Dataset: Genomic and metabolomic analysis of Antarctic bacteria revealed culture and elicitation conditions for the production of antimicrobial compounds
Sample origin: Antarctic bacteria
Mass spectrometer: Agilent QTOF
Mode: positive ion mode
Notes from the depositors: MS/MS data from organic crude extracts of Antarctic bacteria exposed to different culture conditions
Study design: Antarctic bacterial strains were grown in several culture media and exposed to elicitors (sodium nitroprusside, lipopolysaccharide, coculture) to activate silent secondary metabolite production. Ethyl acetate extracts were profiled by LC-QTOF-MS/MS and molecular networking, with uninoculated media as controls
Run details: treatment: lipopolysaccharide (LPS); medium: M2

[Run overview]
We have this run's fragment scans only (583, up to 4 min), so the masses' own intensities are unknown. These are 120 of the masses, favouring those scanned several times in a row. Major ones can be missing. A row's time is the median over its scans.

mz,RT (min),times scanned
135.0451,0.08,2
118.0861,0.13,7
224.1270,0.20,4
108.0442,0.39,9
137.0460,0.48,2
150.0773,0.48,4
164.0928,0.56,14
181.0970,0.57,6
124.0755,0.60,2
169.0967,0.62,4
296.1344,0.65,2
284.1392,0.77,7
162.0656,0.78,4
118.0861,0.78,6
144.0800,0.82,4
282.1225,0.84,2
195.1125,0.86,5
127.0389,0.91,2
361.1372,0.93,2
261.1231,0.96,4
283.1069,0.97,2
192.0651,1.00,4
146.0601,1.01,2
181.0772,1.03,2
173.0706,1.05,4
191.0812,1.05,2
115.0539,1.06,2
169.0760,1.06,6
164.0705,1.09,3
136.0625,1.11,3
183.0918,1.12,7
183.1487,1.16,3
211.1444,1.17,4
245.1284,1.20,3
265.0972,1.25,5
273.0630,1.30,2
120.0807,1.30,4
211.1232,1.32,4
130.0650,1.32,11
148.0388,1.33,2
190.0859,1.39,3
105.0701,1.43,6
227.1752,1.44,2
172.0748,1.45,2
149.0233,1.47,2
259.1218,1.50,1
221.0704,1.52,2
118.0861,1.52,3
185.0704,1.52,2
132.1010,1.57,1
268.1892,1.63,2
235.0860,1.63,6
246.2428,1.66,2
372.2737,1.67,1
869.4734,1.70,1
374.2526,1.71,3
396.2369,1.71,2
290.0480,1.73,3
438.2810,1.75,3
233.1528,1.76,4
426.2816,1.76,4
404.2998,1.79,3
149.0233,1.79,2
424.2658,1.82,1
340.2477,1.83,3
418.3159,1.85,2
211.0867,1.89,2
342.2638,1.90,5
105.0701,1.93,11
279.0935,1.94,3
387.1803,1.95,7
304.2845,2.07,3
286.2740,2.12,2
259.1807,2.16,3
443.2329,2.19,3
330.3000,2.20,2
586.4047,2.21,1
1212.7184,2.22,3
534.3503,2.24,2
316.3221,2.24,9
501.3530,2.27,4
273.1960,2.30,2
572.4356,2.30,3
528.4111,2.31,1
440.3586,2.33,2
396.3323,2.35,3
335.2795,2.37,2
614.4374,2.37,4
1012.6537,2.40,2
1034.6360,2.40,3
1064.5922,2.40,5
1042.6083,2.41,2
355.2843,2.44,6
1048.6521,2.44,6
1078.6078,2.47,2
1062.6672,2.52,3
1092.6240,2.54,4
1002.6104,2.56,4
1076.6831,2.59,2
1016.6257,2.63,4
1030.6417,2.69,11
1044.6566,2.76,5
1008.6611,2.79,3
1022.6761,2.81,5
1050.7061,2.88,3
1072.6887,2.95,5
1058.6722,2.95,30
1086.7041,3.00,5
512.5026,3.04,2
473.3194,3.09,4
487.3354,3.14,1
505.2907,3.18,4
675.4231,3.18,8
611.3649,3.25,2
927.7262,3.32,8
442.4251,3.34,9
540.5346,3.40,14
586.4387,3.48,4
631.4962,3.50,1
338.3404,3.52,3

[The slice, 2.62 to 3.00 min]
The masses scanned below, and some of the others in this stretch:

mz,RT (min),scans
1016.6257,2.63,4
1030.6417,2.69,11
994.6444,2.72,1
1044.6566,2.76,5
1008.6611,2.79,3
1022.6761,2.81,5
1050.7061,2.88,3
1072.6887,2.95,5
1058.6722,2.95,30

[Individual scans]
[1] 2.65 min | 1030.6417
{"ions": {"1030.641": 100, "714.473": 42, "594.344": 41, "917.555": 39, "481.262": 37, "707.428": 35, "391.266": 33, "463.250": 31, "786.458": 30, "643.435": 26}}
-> C51H89N7NaO13+; most likely C51H89N7O13 as [M+Na]+. No structure assigned. (p = 0.92).
Structure candidates for C51H89N7O13 [M+Na]+, most likely first:
Surfactin A, CC(C)CCCCCCCC1CC(=O)NC(CCC(=O)O)C(=O)NC(CC(C)C)C(=O)NC(CC(C)C)C(=O)NC(C(C)C)C(=O)NC(CC(=O)O)C(=O)NC(CC(C)C)C(=O)NC(CC(C)C)C(=O)O1 0.04
CCC(C)C1NC(=O)C(CC(C)C)NC(=O)C(CC(=O)O)NC(=O)C(C(C)C)NC(=O)C(CC(C)C)NC(=O)C(CC(C)C)NC(=O)C(CCC(=O)O)NC(=O)CC(CCCCCCCC(C)C)OC1=O 0.04
Gageostatin C, CCC(C)CC(C)CCCC=CC(=O)NC(CCC(=O)O)C(=O)NC(CC(C)C)C(=O)NC(CC(C)C)C(=O)NC(C(=O)NC(CC(=O)O)C(=O)NC(CC(C)C)C(=O)NC(CC(C)C)C(=O)O)C(C)C 0.03
none of these 0.89

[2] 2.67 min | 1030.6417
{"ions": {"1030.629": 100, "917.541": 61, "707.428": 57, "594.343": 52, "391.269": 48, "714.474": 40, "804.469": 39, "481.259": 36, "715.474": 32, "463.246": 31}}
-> Ion formula probably C51H89N7NaO13+. (p = 0.58). Likely class: Peptidomimetics.
Structure candidates for C51H89N7O13 [M+Na]+, most likely first:
Surfactin A, CC(C)CCCCCCCC1CC(=O)NC(CCC(=O)O)C(=O)NC(CC(C)C)C(=O)NC(CC(C)C)C(=O)NC(C(C)C)C(=O)NC(CC(=O)O)C(=O)NC(CC(C)C)C(=O)NC(CC(C)C)C(=O)O1 0.10
CC(C)CCCCCCCCC1CC(=O)NC(CCC(=O)O)C(=O)NC(CC(C)C)C(=O)NC(CC(C)C)C(=O)NC(C(C)C)C(=O)NC(CC(=O)O)C(=O)NC(CC(C)C)C(=O)NC(C(C)C)C(=O)O1 0.04
CCC(C)CCCCCCCC1CC(=O)NC(CCC(=O)O)C(=O)NC(CC(C)C)C(=O)NC(CC(C)C)C(=O)NC(C(C)C)C(=O)NC(CC(=O)O)C(=O)NC(CC(C)C)C(=O)NC(C(C)C)C(=O)O1 0.04
none of these 0.82

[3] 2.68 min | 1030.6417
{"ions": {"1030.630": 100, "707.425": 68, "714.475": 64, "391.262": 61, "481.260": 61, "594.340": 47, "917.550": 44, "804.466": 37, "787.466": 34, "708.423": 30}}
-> Tentatively Digyalipopeptide A, CC(C)CCCCCCCCCC1CC(=O)NC(CCC(=O)O)C(=O)NC(C(C)C)C(=O)NC(CC(=O)O)C(=O)NC(CC(C)C)C(=O)NC(C(C)C)C(=O)NC(CC(C)C)C(=O)NC(C(C)C)C(=O)O1 or a related isomer (C51H89N7O13, [M+Na]+). (p = 0.51)

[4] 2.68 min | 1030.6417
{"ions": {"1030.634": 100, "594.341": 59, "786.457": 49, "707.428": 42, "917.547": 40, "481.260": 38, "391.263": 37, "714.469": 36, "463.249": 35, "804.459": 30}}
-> C51H89N7NaO13+; most likely C51H89N7O13 as [M+Na]+. No structure assigned. (p = 0.75). Likely class: Peptidomimetics.
Structure candidates for C51H89N7O13 [M+Na]+, most likely first:
Surfactin A, CC(C)CCCCCCCC1CC(=O)NC(CCC(=O)O)C(=O)NC(CC(C)C)C(=O)NC(CC(C)C)C(=O)NC(C(C)C)C(=O)NC(CC(=O)O)C(=O)NC(CC(C)C)C(=O)NC(CC(C)C)C(=O)O1 0.21
CCC(C)CCCCCCC1CC(=O)NC(CCC(=O)O)C(=O)NC(CC(C)C)C(=O)NC(CC(C)C)C(=O)NC(C(C)C)C(=O)NC(CC(=O)O)C(=O)NC(CC(C)C)C(=O)NC(CC(C)C)C(=O)O1 0.09
CCC(C)CCCCCCCC1CC(=O)NC(CCC(=O)O)C(=O)NC(CC(C)C)C(=O)NC(CC(C)C)C(=O)NC(C(C)C)C(=O)NC(CC(=O)O)C(=O)NC(CC(C)C)C(=O)NC(C(C)C)C(=O)O1 0.08
CC(C)CCCCCCCCC1CC(=O)NC(CCC(=O)O)C(=O)NC(CC(C)C)C(=O)NC(CC(C)C)C(=O)NC(C(C)C)C(=O)NC(CC(=O)O)C(=O)NC(CC(C)C)C(=O)NC(C(C)C)C(=O)O1 0.08
none of these 0.54

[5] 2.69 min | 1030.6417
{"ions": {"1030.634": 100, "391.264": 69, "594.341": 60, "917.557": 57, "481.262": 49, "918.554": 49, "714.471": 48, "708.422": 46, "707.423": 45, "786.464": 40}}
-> Tentatively Digyalipopeptide A, CC(C)CCCCCCCCCC1CC(=O)NC(CCC(=O)O)C(=O)NC(C(C)C)C(=O)NC(CC(=O)O)C(=O)NC(CC(C)C)C(=O)NC(C(C)C)C(=O)NC(CC(C)C)C(=O)NC(C(C)C)C(=O)O1 or a related isomer (C51H89N7O13, [M+Na]+). (p = 0.52)

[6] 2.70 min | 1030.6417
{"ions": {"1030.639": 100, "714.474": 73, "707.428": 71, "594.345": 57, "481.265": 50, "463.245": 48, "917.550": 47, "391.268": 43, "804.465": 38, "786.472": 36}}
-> C51H89N7NaO13+; most likely C51H89N7O13 as [M+Na]+. No structure assigned. A better scan would help confirm this. (p = 0.89).
Structure candidates for C51H89N7O13 [M+Na]+, most likely first:
Surfactin A, CC(C)CCCCCCCC1CC(=O)NC(CCC(=O)O)C(=O)NC(CC(C)C)C(=O)NC(CC(C)C)C(=O)NC(C(C)C)C(=O)NC(CC(=O)O)C(=O)NC(CC(C)C)C(=O)NC(CC(C)C)C(=O)O1 0.07
Gageostatin C, CCC(C)CC(C)CCCC=CC(=O)NC(CCC(=O)O)C(=O)NC(CC(C)C)C(=O)NC(CC(C)C)C(=O)NC(C(=O)NC(CC(=O)O)C(=O)NC(CC(C)C)C(=O)NC(CC(C)C)C(=O)O)C(C)C 0.04
CCC(C)C1NC(=O)C(CC(C)C)NC(=O)C(CC(=O)O)NC(=O)C(C(C)C)NC(=O)C(CC(C)C)NC(=O)C(CC(C)C)NC(=O)C(CCC(=O)O)NC(=O)CC(CCCCCCCC(C)C)OC1=O 0.03
none of these 0.86

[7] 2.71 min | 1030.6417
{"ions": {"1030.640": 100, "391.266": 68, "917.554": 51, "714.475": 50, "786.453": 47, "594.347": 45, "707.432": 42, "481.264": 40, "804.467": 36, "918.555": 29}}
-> C51H89N7NaO13+; most likely C51H89N7O13 as [M+Na]+. No structure assigned. (p = 0.76).
Structure candidates for C51H89N7O13 [M+Na]+, most likely first:
CCC(C)C1NC(=O)C(CC(C)C)NC(=O)C(CC(=O)O)NC(=O)C(C(C)C)NC(=O)C(CC(C)C)NC(=O)C(CC(C)C)NC(=O)C(CCC(=O)O)NC(=O)CC(CCCCCCCC(C)C)OC1=O 0.10
CCC(C)CCCCCCC1CC(=O)NC(CCC(=O)O)C(=O)NC(CC(C)C)C(=O)NC(CC(C)C)C(=O)NC(C(C)C)C(=O)NC(CC(=O)O)C(=O)NC(CC(C)C)C(=O)NC(C(C)CC)C(=O)O1 0.04
Surfactin A, CC(C)CCCCCCCC1CC(=O)NC(CCC(=O)O)C(=O)NC(CC(C)C)C(=O)NC(CC(C)C)C(=O)NC(C(C)C)C(=O)NC(CC(=O)O)C(=O)NC(CC(C)C)C(=O)NC(CC(C)C)C(=O)O1 0.04
none of these 0.82

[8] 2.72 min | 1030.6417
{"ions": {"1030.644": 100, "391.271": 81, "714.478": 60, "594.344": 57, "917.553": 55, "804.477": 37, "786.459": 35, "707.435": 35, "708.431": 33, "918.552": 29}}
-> C51H89N7NaO13+; most likely C51H89N7O13 as [M+Na]+. No structure assigned. (p = 0.89).
Structure candidates for C51H89N7O13 [M+Na]+, most likely first:
Surfactin A, CC(C)CCCCCCCC1CC(=O)NC(CCC(=O)O)C(=O)NC(CC(C)C)C(=O)NC(CC(C)C)C(=O)NC(C(C)C)C(=O)NC(CC(=O)O)C(=O)NC(CC(C)C)C(=O)NC(CC(C)C)C(=O)O1 0.08
Gageostatin C, CCC(C)CC(C)CCCC=CC(=O)NC(CCC(=O)O)C(=O)NC(CC(C)C)C(=O)NC(CC(C)C)C(=O)NC(C(=O)NC(CC(=O)O)C(=O)NC(CC(C)C)C(=O)NC(CC(C)C)C(=O)O)C(C)C 0.05
CCC(C)C1NC(=O)C(CC(C)C)NC(=O)C(CC(=O)O)NC(=O)C(C(C)C)NC(=O)C(CC(C)C)NC(=O)C(CC(C)C)NC(=O)C(CCC(=O)O)NC(=O)CC(CCCCCCCC(C)C)OC1=O 0.03
none of these 0.84

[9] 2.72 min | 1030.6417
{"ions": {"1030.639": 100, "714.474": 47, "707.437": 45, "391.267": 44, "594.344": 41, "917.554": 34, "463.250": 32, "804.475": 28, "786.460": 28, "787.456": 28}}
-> C51H89N7NaO13+; most likely C51H89N7O13 as [M+Na]+. No structure assigned. (p = 0.87).
Structure candidates for C51H89N7O13 [M+Na]+, most likely first:
Surfactin A, CC(C)CCCCCCCC1CC(=O)NC(CCC(=O)O)C(=O)NC(CC(C)C)C(=O)NC(CC(C)C)C(=O)NC(C(C)C)C(=O)NC(CC(=O)O)C(=O)NC(CC(C)C)C(=O)NC(CC(C)C)C(=O)O1 0.08
Gageostatin C, CCC(C)CC(C)CCCC=CC(=O)NC(CCC(=O)O)C(=O)NC(CC(C)C)C(=O)NC(CC(C)C)C(=O)NC(C(=O)NC(CC(=O)O)C(=O)NC(CC(C)C)C(=O)NC(CC(C)C)C(=O)O)C(C)C 0.05
CCC(C)C1NC(=O)C(CC(C)C)NC(=O)C(CC(=O)O)NC(=O)C(C(C)C)NC(=O)C(CC(C)C)NC(=O)C(CC(C)C)NC(=O)C(CCC(=O)O)NC(=O)CC(CCCCCCCC(C)C)OC1=O 0.03
none of these 0.84

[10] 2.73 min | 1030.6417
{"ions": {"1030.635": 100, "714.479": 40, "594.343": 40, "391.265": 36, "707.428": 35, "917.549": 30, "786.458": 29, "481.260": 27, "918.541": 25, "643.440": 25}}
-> C51H89N7NaO13+; most likely C51H89N7O13 as [M+Na]+. No structure assigned. (p = 0.90).
Structure candidates for C51H89N7O13 [M+Na]+, most likely first:
Surfactin A, CC(C)CCCCCCCC1CC(=O)NC(CCC(=O)O)C(=O)NC(CC(C)C)C(=O)NC(CC(C)C)C(=O)NC(C(C)C)C(=O)NC(CC(=O)O)C(=O)NC(CC(C)C)C(=O)NC(CC(C)C)C(=O)O1 0.04
CCC(C)C1NC(=O)C(CC(C)C)NC(=O)C(CC(=O)O)NC(=O)C(C(C)C)NC(=O)C(CC(C)C)NC(=O)C(CC(C)C)NC(=O)C(CCC(=O)O)NC(=O)CC(CCCCCCCC(C)C)OC1=O 0.04
Gageostatin C, CCC(C)CC(C)CCCC=CC(=O)NC(CCC(=O)O)C(=O)NC(CC(C)C)C(=O)NC(CC(C)C)C(=O)NC(C(=O)NC(CC(=O)O)C(=O)NC(CC(C)C)C(=O)NC(CC(C)C)C(=O)O)C(C)C 0.03
none of these 0.89

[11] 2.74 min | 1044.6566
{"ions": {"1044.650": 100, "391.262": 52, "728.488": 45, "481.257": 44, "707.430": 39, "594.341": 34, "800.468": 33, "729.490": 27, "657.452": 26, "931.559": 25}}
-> Likely Surfactin B, CC(C)CCCCCCCCC1CC(=O)NC(CCC(=O)O)C(=O)NC(CC(C)C)C(=O)NC(CC(C)C)C(=O)NC(C(C)C)C(=O)NC(CC(=O)O)C(=O)NC(CC(C)C)C(=O)NC(CC(C)C)C(=O)O1 or a close isomer (C52H91N7O13, [M+Na]+). (p = 0.83) Likely class: Peptidomimetics.

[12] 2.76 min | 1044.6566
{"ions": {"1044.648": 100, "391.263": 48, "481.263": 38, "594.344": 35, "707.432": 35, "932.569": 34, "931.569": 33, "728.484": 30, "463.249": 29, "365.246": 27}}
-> Likely Surfactin B, CC(C)CCCCCCCCC1CC(=O)NC(CCC(=O)O)C(=O)NC(CC(C)C)C(=O)NC(CC(C)C)C(=O)NC(C(C)C)C(=O)NC(CC(=O)O)C(=O)NC(CC(C)C)C(=O)NC(CC(C)C)C(=O)O1 or a close isomer (C52H91N7O13, [M+Na]+). (p = 0.76). Likely class: Peptidomimetics. A better scan would help confirm this.
Structure candidates for C52H91N7O13 [M+Na]+, most likely first:
Surfactin B, CC(C)CCCCCCCCC1CC(=O)NC(CCC(=O)O)C(=O)NC(CC(C)C)C(=O)NC(CC(C)C)C(=O)NC(C(C)C)C(=O)NC(CC(=O)O)C(=O)NC(CC(C)C)C(=O)NC(CC(C)C)C(=O)O1 0.14
CCC(C)CCCCCCCC1CC(=O)NC(CCC(=O)O)C(=O)NC(CC(C)C)C(=O)NC(CC(C)C)C(=O)NC(C(C)C)C(=O)NC(CC(=O)O)C(=O)NC(CC(C)C)C(=O)NC(CC(C)C)C(=O)O1 0.06
CCC(C)C1NC(=O)C(CC(C)C)NC(=O)C(CC(=O)O)NC(=O)C(C(C)C)NC(=O)C(CC(C)C)NC(=O)C(CC(C)C)NC(=O)C(CCC(=O)O)NC(=O)CC(CCCCCCCCC(C)C)OC1=O 0.06
Surfactin, CCCCCCCCCCCC1CC(=O)NC(CCC(=O)O)C(=O)NC(CC(C)C)C(=O)NC(CC(C)C)C(=O)NC(C(C)C)C(=O)NC(CC(=O)O)C(=O)NC(CC(C)C)C(=O)NC(CC(C)C)C(=O)O1 0.05
none of these 0.69

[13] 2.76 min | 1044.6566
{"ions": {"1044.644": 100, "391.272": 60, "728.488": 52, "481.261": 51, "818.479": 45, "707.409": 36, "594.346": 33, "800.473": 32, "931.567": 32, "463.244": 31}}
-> Likely Surfactin B, CC(C)CCCCCCCCC1CC(=O)NC(CCC(=O)O)C(=O)NC(CC(C)C)C(=O)NC(CC(C)C)C(=O)NC(C(C)C)C(=O)NC(CC(=O)O)C(=O)NC(CC(C)C)C(=O)NC(CC(C)C)C(=O)O1 or a close isomer (C52H91N7O13, [M+Na]+). (p = 0.82). Likely class: Peptidomimetics.
Structure candidates for C52H91N7O13 [M+Na]+, most likely first:
Surfactin B, CC(C)CCCCCCCCC1CC(=O)NC(CCC(=O)O)C(=O)NC(CC(C)C)C(=O)NC(CC(C)C)C(=O)NC(C(C)C)C(=O)NC(CC(=O)O)C(=O)NC(CC(C)C)C(=O)NC(CC(C)C)C(=O)O1 0.20
CCC(C)C1NC(=O)C(CC(C)C)NC(=O)C(CC(=O)O)NC(=O)C(C(C)C)NC(=O)C(CC(C)C)NC(=O)C(CC(C)C)NC(=O)C(CCC(=O)O)NC(=O)CC(CCCCCCCCC(C)C)OC1=O 0.18
Surfactin, CCCCCCCCCCCC1CC(=O)NC(CCC(=O)O)C(=O)NC(CC(C)C)C(=O)NC(CC(C)C)C(=O)NC(C(C)C)C(=O)NC(CC(=O)O)C(=O)NC(CC(C)C)C(=O)NC(CC(C)C)C(=O)O1 0.08
CCC(C)CCCCCCCC1CC(=O)NC(CCC(=O)O)C(=O)NC(CC(C)C)C(=O)NC(CC(C)C)C(=O)NC(C(C)C)C(=O)NC(CC(=O)O)C(=O)NC(CC(C)C)C(=O)NC(CC(C)C)C(=O)O1 0.07
none of these 0.47

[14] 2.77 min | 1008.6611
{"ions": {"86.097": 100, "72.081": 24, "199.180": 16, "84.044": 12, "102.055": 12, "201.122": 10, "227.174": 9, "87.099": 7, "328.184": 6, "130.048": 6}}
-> C51H90N7O13+; most likely C51H89N7O13 as [M+H]+. No structure assigned. (p = 0.95). Likely class: Peptidomimetics.
Peak assignments:
72.081 C4H10N+
84.044 C4H6NO+
86.097 C5H12N+
102.055 C4H8NO2+
199.180 C11H23N2O+
201.122 C9H17N2O3+
227.174 C12H23N2O2+
Structure candidates for C51H89N7O13 [M+H]+, most likely first:
CC(C)CCCCCCCCC1CC(=O)NC(CCC(=O)O)C(=O)NC(CC(C)C)C(=O)NC(CC(C)C)C(=O)NC(C(C)C)C(=O)NC(CC(=O)O)C(=O)NC(CC(C)C)C(=O)NC(C(C)C)C(=O)O1 0.27
CCCCCCCCCCCC1CC(=O)NC(CCC(=O)O)C(=O)NC(CC(C)C)C(=O)NC(CC(C)C)C(=O)NC(C(C)C)C(=O)NC(CC(=O)O)C(=O)NC(CC(C)C)C(=O)NC(C(C)C)C(=O)O1 (in silico) 0.05
CCC(C)CCCCCCCC1CC(=O)NC(CCC(=O)O)C(=O)NC(CC(C)C)C(=O)NC(CC(C)C)C(=O)NC(C(C)C)C(=O)NC(CC(=O)O)C(=O)NC(CC(C)C)C(=O)NC(C(C)C)C(=O)O1 0.04
none of these 0.64

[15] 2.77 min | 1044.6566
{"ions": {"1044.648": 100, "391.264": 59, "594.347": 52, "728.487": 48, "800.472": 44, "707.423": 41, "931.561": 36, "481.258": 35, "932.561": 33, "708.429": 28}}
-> Level 3: C52H91N7O13 | [M+Na]+ | Surfactin B or isomer | C(CCCCC(C)C)CCCC1CC(=O)NC(CCC(=O)O)C(=O)NC(CC(C)C)C(=O)NC(CC(C)C)C(=O)NC(C(C)C)C(=O)NC(CC(=O)O)C(=O)NC(CC(C)C)C(=O)NC(CC(C)C)C(=O)O1 Branching and double-bond position are not determined by this spectrum. Compound class: Organic acids and derivatives > Peptidomimetics.

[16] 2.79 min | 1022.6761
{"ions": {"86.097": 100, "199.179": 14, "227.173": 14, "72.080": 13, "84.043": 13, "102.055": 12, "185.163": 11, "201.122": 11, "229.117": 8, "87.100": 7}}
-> Appears at about the same time as scan 11, and together they fit one molecule, C52H91N7O13, as [M+Na]+ there and [M+H]+ here. [M+H]+, C52H91N7O13, CC(C)CCCCCCCCC1CC(=O)NC(CCC(=O)O)C(=O)NC(CC(C)C)C(=O)NC(CC(C)C)C(=O)NC(C(C)C)C(=O)NC(CC(=O)O)C(=O)NC(CC(C)C)C(=O)NC(CC(C)C)C(=O)O1, Surfactin B [level 2] Chain, branch and double-bond positions are not determined. Class: Organic acids and derivatives / Peptidomimetics.
Peak assignments:
72.080 C4H10N+
84.043 C4H6NO+
86.097 C5H12N+
102.055 C4H8NO2+
185.163 C10H21N2O+
199.179 C11H23N2O+
201.122 C9H17N2O3+

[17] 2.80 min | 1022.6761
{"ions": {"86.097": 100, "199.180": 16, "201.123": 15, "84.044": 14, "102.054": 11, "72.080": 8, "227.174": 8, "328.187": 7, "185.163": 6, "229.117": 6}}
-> Comes out with scan 11, and together they fit one molecule, C52H91N7O13, as [M+Na]+ there and [M+H]+ here. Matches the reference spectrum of Surfactin B. Formula C52H91N7O13, ion [M+H]+, structure C(CCCCCCCC1CC(=O)NC(CCC(=O)O)C(=O)NC(CC(C)C)C(=O)NC(CC(C)C)C(=O)NC(C(C)C)C(=O)NC(CC(=O)O)C(=O)NC(CC(C)C)C(=O)NC(CC(C)C)C(=O)O1)C(C)C. Chain, branch and double-bond positions are not determined. Class: Organic acids and derivatives > Peptidomimetics.
Peak assignments:
72.080 C4H10N+
84.044 C4H6NO+
86.097 C5H12N+
102.054 C4H8NO2+
199.180 C11H23N2O+
201.123 C9H17N2O3+
227.174 C12H23N2O2+

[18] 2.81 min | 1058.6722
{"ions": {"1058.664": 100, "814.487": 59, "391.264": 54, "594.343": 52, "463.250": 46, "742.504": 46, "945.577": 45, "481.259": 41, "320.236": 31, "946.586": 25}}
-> C53H93N7NaO13+; most likely C53H93N7O13 as [M+Na]+. No structure assigned. (p = 0.85). Likely class: Peptidomimetics.
Structure candidates for C53H93N7O13 [M+Na]+, most likely first:
Surfactin C, CC(C)CCCCCCCCCC1CC(O)=NC(CCC(=O)O)C(O)=NC(CC(C)C)C(O)=NC(CC(C)C)C(O)=NC(C(C)C)C(O)=NC(CC(=O)O)C(O)=NC(CC(C)C)C(O)=NC(CC(C)C)C(=O)O1 0.16
CC(C)CCCCCCCCCCC1OC(=O)C(CC(C)C)NC(=O)C(CC(C)C)NC(=O)C(CC(=O)O)NC(=O)C(C(C)C)NC(=O)C(CC(C)C)NC(=O)C(CC(C)C)NC(=O)C(CCC(=O)O)NC1=O 0.10
CCC(C)CCCCCCCCC1CC(O)=NC(CCC(=O)O)C(O)=NC(CC(C)C)C(O)=NC(CC(C)C)C(O)=NC(C(C)C)C(O)=NC(CC(=O)O)C(O)=NC(CC(C)C)C(O)=NC(CC(C)C)C(=O)O1 0.06
CCCCCCCCCCCCC1CC(=O)NC(CCC(=O)O)C(=O)NC(CC(C)C)C(=O)NC(CC(C)C)C(=O)NC(C(C)C)C(=O)NC(CC(=O)O)C(=O)NC(CC(C)C)C(=O)NC(CC(C)C)C(=O)O1 0.03
none of these 0.65

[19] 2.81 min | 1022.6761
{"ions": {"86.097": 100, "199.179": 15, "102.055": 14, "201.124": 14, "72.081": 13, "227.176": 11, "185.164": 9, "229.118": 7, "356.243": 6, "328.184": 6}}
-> Comes out with scan 11, and the two masses fit one molecule, C52H91N7O13, as [M+Na]+ there and [M+H]+ here. So this ion is probably C52H92N7O13+.
Peak assignments:
72.081 C4H10N+
86.097 C5H12N+
102.055 C4H8NO2+
185.164 C10H21N2O+
199.179 C11H23N2O+
201.124 C9H17N2O3+
227.176 C12H23N2O2+

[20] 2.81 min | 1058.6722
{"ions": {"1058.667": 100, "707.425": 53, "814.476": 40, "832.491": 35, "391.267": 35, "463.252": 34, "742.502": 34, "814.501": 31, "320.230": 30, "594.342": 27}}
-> C53H93N7NaO13+; most likely C53H93N7O13 as [M+Na]+. No structure assigned. (p = 0.92). Likely class: Peptidomimetics.
Structure candidates for C53H93N7O13 [M+Na]+, most likely first:
CC(C)CCCCCCCCCCC1OC(=O)C(CC(C)C)NC(=O)C(CC(C)C)NC(=O)C(CC(=O)O)NC(=O)C(C(C)C)NC(=O)C(CC(C)C)NC(=O)C(CC(C)C)NC(=O)C(CCC(=O)O)NC1=O 0.07
Surfactin C, CC(C)CCCCCCCCCC1CC(O)=NC(CCC(=O)O)C(O)=NC(CC(C)C)C(O)=NC(CC(C)C)C(O)=NC(C(C)C)C(O)=NC(CC(=O)O)C(O)=NC(CC(C)C)C(O)=NC(CC(C)C)C(=O)O1 0.06
none of these 0.87

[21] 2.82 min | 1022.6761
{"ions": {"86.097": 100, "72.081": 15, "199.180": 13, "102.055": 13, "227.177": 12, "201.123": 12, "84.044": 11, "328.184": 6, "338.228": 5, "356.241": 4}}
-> Comes out with scan 11, and the two masses fit one molecule, C52H91N7O13, as [M+Na]+ there and [M+H]+ here. So this ion is probably C52H92N7O13+.
Peak assignments:
72.081 C4H10N+
84.044 C4H6NO+
86.097 C5H12N+
102.055 C4H8NO2+
199.180 C11H23N2O+
201.123 C9H17N2O3+
227.177 C17H23+

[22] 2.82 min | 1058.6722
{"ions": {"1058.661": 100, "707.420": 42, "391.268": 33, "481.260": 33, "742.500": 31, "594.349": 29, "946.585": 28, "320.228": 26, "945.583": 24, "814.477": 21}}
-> Tentatively CC(C)CCCCCCCCCCC1OC(=O)C(CC(C)C)NC(=O)C(CC(C)C)NC(=O)C(CC(=O)O)NC(=O)C(C(C)C)NC(=O)C(CC(C)C)NC(=O)C(CC(C)C)NC(=O)C(CCC(=O)O)NC1=O or a related isomer (C53H93N7O13, [M+Na]+). (p = 0.51) Likely class: Peptidomimetics.

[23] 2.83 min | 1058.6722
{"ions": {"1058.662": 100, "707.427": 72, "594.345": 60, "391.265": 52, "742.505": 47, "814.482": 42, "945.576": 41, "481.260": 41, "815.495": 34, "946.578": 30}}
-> Tentatively CC(C)CCCCCCCCCCC1OC(=O)C(CC(C)C)NC(=O)C(CC(C)C)NC(=O)C(CC(=O)O)NC(=O)C(C(C)C)NC(=O)C(CC(C)C)NC(=O)C(CC(C)C)NC(=O)C(CCC(=O)O)NC1=O or a related isomer (C53H93N7O13, [M+Na]+). (p = 0.50) Likely class: Peptidomimetics.

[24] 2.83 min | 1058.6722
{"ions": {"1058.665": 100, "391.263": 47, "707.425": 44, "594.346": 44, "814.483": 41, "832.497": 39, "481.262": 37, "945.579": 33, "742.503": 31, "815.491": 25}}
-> Tentatively CC(C)CCCCCCCCCCC1OC(=O)C(CC(C)C)NC(=O)C(CC(C)C)NC(=O)C(CC(=O)O)NC(=O)C(C(C)C)NC(=O)C(CC(C)C)NC(=O)C(CC(C)C)NC(=O)C(CCC(=O)O)NC1=O or a related isomer (C53H93N7O13, [M+Na]+). (p = 0.50) Likely class: Peptidomimetics.

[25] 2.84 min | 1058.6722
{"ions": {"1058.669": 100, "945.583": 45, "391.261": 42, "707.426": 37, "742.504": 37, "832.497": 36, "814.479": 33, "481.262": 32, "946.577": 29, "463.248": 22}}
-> C53H93N7NaO13+; most likely C53H93N7O13 as [M+Na]+. No structure assigned. (p = 0.94) Likely class: Peptidomimetics.

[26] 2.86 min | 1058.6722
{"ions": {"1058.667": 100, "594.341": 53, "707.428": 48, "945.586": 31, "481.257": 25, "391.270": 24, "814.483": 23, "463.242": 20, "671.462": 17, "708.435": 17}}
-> C53H93N7NaO13+; most likely C53H93N7O13 as [M+Na]+. No structure assigned. (p = 0.94) Likely class: Peptidomimetics.

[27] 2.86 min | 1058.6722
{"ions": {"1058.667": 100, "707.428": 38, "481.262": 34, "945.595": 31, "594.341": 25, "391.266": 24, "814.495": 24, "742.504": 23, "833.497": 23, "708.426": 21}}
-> C53H93N7NaO13+; most likely C53H93N7O13 as [M+Na]+. No structure assigned. A better scan would help confirm this. (p = 0.86)

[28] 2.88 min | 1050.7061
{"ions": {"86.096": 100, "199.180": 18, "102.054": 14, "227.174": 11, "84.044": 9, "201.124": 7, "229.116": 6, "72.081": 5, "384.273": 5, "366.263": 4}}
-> Composition C54H96N7O13+; not identified further. (p = 1.00). Likely class: Peptidomimetics.
Peak assignments:
72.081 C4H10N+
84.044 C4H6NO+
86.096 C5H12N+
102.054 C4H8NO2+
199.180 C11H23N2O+
201.124 C9H17N2O3+
227.174 C12H23N2O2+
229.116 C10H17N2O4+

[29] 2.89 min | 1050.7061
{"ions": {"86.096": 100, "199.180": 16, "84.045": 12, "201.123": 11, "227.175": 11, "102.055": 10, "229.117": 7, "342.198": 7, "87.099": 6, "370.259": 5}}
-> Composition C54H96N7O13+; not identified further. (p = 1.00). Likely class: Peptidomimetics.
Peak assignments:
84.045 C4H6NO+
86.096 C5H12N+
102.055 C4H8NO2+
199.180 C11H23N2O+
201.123 C9H17N2O3+
227.175 C12H23N2O2+

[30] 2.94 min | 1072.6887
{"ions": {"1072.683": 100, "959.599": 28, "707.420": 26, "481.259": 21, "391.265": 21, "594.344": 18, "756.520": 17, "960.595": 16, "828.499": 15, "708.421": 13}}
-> C54H95N7NaO13+; most likely C54H95N7O13 as [M+Na]+. No structure assigned. (p = 0.75) Likely class: Peptidomimetics.

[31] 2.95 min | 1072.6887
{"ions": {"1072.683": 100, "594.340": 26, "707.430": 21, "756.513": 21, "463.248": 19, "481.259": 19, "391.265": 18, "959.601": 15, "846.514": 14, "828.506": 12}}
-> C54H95N7NaO13+; most likely C54H95N7O13 as [M+Na]+. No structure assigned. A better scan would help confirm this. (p = 0.70)

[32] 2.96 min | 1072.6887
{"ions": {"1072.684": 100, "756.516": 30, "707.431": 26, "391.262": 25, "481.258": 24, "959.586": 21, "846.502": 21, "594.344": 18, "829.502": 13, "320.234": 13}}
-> C54H95N7NaO13+; most likely C54H95N7O13 as [M+Na]+. No structure assigned. A better scan would help confirm this. (p = 0.70)

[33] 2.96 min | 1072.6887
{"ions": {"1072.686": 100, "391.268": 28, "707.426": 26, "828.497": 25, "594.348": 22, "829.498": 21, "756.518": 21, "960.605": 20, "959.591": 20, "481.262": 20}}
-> C54H95N7NaO13+; most likely C54H95N7O13 as [M+Na]+. No structure assigned. A better scan would help confirm this. (p = 0.70)

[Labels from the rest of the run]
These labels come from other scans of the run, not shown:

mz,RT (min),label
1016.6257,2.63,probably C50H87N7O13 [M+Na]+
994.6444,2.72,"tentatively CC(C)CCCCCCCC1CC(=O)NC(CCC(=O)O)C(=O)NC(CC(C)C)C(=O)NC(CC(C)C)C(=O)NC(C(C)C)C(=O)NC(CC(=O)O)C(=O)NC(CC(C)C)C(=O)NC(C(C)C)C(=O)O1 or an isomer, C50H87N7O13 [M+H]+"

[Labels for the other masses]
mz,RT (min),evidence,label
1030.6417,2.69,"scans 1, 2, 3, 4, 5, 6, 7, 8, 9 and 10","tentatively Digyalipopeptide A or an isomer, C51H89N7O13 [M+Na]+"
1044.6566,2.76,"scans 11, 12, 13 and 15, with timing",probably [M+Na]+ of the molecule that gives 1022.6761 (putatively Surfactin B or an isomer)
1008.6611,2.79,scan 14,probably C51H89N7O13 [M+H]+
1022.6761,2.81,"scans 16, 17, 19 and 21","putatively Surfactin B or an isomer, C52H91N7O13 [M+H]+"
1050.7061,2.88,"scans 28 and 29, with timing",probably [M+H]+ of the molecule that gives 1072.6887 (C54H95N7O13)
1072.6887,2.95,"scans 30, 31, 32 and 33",probably C54H95N7O13 [M+Na]+
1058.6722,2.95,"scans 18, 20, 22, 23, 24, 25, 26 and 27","tentatively CC(C)CCCCCCCCCCC1OC(=O)C(CC(C)C)NC(=O)C(CC(C)C)NC(=O)C(CC(=O)O)NC(=O)C(C(C)C)NC(=O)C(CC(C)C)NC(=O)C(CC(C)C)NC(=O)C(CCC(=O)O)NC1=O or an isomer, C53H93N7O13 [M+Na]+"

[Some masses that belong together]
- At 2.81 min, 2 masses probably come from one molecule, putatively Surfactin B or an isomer (C52H91N7O13): 1022.6761 [M+H]+ and 1044.6566 [M+Na]+.
- At 2.95 min, 2 masses probably come from one molecule, C54H95N7O13: 1072.6887 [M+Na]+ and 1050.7061 [M+H]+.